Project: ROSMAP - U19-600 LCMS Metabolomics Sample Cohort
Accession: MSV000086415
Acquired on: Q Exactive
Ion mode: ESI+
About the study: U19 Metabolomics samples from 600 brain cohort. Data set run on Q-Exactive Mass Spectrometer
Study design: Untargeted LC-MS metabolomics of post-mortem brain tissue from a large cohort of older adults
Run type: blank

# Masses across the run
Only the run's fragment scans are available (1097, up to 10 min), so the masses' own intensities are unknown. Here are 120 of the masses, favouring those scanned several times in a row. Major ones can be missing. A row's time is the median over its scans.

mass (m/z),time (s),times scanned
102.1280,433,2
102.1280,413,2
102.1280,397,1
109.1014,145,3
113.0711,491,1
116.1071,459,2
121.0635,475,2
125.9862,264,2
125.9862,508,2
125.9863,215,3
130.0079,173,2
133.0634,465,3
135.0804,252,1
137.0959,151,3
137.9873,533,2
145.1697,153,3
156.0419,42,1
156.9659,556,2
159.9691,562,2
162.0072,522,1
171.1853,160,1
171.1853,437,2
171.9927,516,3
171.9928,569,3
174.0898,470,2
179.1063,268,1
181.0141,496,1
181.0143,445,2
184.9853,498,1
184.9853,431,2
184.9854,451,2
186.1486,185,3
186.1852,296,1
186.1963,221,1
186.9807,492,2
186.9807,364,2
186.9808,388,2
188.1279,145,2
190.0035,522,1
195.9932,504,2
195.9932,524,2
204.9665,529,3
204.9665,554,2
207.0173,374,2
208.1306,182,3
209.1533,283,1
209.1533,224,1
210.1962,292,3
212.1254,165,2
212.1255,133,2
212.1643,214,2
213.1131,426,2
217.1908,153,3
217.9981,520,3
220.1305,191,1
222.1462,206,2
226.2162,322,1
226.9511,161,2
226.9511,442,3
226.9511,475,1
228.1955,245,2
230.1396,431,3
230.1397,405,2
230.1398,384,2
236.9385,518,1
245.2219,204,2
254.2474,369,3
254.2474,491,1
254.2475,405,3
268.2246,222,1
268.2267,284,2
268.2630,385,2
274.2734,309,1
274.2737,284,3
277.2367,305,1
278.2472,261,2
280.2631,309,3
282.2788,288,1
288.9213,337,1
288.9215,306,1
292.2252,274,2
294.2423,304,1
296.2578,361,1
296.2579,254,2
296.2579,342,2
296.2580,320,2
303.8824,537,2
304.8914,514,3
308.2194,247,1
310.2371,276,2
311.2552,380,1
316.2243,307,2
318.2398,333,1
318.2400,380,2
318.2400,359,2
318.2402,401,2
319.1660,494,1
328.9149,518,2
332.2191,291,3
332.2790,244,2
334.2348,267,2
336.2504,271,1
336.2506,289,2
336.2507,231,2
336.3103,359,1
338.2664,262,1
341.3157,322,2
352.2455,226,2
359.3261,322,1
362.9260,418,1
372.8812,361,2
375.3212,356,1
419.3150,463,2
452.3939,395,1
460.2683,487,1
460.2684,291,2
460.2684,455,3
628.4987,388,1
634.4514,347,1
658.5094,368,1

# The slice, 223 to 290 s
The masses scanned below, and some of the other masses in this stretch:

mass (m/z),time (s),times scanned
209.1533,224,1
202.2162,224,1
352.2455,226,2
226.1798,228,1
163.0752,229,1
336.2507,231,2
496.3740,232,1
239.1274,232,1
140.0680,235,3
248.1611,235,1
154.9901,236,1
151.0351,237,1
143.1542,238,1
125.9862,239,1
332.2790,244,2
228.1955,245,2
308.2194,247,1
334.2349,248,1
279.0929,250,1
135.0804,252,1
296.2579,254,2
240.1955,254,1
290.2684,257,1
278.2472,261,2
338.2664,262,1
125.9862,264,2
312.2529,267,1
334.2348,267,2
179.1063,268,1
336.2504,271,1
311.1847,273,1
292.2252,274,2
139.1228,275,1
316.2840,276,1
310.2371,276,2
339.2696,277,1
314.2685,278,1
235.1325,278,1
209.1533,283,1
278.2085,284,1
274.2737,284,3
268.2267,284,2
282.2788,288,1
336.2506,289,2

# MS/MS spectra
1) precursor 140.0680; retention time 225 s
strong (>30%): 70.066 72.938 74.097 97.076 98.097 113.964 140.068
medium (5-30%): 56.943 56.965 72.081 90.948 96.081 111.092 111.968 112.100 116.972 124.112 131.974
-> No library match. No confident formula. Low-mass fragments fit 72.081 C4H10N+, 70.066 C4H8N+. Often a marker: 70.066 (proline immonium); isomers are possible.

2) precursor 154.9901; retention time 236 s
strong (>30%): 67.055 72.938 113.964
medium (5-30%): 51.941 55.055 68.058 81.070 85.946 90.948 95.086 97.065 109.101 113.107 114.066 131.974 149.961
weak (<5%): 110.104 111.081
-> Probably not a sample metabolite as such: iron adduct ion, FeC4H7N2O+. Estimated probability 0.94.

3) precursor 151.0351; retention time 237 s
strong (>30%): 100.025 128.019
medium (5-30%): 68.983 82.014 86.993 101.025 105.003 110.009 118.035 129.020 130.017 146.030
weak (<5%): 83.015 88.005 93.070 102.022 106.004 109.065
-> Probably not a sample metabolite as such: magnesium adduct ion, MgC5H7N2O2+. Estimated probability 0.79.

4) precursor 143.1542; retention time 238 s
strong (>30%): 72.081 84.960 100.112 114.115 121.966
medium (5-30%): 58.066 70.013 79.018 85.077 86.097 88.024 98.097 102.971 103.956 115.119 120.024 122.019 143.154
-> Ion C8H19N2+, likely [M+H]+ of C8H18N2; structure open. Estimated probability 0.73.

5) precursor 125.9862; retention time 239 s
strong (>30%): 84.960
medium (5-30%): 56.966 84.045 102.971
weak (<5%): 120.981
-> Probably not a sample metabolite as such: calcium adduct ion, CaC3H4NO2+. Estimated probability 0.65.

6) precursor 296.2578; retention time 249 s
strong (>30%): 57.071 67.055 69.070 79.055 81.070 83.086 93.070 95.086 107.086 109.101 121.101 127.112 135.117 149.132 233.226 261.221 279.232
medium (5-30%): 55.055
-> Ion formula C18H34NO2+; adduct and structure open. Estimated probability 1.00.

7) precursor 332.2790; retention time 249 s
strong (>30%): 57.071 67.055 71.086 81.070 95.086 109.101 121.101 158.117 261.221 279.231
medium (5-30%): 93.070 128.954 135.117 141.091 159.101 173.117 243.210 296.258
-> Ion formula C18H38NO4+; adduct and structure open. Estimated probability 0.96.

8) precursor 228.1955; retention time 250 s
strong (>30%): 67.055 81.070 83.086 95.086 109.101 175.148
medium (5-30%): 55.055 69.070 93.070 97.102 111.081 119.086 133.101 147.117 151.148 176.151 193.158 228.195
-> Ion formula C13H26NO2+; adduct and structure open. Estimated probability 1.00.

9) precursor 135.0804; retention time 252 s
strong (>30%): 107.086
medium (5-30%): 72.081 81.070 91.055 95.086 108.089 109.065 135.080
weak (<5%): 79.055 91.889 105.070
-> Ion formula C9H11O+; adduct and structure open. Estimated probability 1.00.

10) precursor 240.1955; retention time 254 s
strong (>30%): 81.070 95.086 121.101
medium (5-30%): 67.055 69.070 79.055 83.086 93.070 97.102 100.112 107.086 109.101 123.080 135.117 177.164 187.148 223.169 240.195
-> Ion formula C14H26NO2+; adduct and structure open. Estimated probability 0.99.

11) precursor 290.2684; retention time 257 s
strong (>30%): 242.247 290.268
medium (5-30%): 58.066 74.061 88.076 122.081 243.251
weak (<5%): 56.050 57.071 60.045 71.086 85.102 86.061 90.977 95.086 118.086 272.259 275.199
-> Ion formula C16H36NO3+; adduct and structure open. Estimated probability 0.99.

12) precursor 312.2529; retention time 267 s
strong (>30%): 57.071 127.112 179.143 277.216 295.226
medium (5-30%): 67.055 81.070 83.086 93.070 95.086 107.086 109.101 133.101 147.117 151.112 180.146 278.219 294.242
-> Ion formula C18H34NO3+; adduct and structure open. Estimated probability 1.00.

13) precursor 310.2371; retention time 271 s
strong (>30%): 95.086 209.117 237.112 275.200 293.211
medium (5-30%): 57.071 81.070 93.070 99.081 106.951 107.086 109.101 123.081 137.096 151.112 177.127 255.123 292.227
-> Ion formula C18H32NO3+; adduct and structure open. Estimated probability 0.99.

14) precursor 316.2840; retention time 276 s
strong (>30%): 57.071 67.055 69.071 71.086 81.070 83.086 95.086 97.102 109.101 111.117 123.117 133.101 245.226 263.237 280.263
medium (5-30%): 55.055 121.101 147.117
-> Ion formula C18H38NO3+; adduct and structure open. Estimated probability 1.00.

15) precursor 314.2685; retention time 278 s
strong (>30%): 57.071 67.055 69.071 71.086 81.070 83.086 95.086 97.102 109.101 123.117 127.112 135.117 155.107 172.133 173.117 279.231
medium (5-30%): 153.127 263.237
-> Ion formula C18H36NO3+; adduct and structure open. Estimated probability 1.00.

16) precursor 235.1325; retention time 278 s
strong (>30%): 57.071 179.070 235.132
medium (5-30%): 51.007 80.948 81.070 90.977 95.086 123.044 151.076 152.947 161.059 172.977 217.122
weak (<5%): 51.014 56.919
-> Ion formula C14H19O3+; adduct and structure open. Estimated probability 1.00.

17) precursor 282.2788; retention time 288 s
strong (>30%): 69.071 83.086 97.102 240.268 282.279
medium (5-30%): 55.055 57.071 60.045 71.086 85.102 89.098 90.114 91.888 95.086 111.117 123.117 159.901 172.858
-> Ion formula C18H36NO+; adduct and structure open. Estimated probability 1.00.
Ranked candidates: N-[(E)-hexadec-2-enyl]acetamide, CCCCCCCCCCCCCC=CCNC(C)=O as [M+H]+ 26%; N-[(2S,3R)-3-hydroxyhexadecan-2-yl]acetamide, CCCCCCCCCCCCCC(O)C(C)NC(C)=O as [M+H-H2O]+ 8%; not listed 66%

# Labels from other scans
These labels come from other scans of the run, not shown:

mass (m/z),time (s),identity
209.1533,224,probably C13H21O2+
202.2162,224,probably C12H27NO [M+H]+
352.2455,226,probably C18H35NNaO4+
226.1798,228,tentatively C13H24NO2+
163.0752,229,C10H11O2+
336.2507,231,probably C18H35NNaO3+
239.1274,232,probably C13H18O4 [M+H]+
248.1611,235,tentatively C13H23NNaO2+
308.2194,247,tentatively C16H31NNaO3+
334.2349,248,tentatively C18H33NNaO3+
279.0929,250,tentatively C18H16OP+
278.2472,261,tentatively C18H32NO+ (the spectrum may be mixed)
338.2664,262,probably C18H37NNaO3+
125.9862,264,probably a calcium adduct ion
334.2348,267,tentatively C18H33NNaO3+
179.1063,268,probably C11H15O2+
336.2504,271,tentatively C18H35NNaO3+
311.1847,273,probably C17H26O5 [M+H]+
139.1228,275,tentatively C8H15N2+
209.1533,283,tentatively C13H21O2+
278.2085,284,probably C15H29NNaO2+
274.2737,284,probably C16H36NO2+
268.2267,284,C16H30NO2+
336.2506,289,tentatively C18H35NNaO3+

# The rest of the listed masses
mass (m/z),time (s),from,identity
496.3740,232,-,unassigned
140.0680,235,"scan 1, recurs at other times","unassigned (perhaps background, or a peak's tail)"
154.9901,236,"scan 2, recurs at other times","probably an iron adduct ion (perhaps background, or a peak's tail)"
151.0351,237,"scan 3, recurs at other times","probably a magnesium adduct ion (perhaps background, or a peak's tail)"
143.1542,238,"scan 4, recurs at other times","probably C8H18N2 [M+H]+ (perhaps background, or a peak's tail)"
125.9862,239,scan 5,probably a calcium adduct ion
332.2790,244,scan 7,C18H38NO4+
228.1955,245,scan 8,C13H26NO2+
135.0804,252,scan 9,C9H11O+
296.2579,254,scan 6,C18H34NO2+
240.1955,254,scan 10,C14H26NO2+
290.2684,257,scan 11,C16H36NO3+
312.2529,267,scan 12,C18H34NO3+
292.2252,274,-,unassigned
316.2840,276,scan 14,C18H38NO3+
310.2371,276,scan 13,C18H32NO3+
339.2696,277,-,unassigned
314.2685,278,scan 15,C18H36NO3+
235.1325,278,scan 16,C14H19O3+
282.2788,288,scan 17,C18H36NO+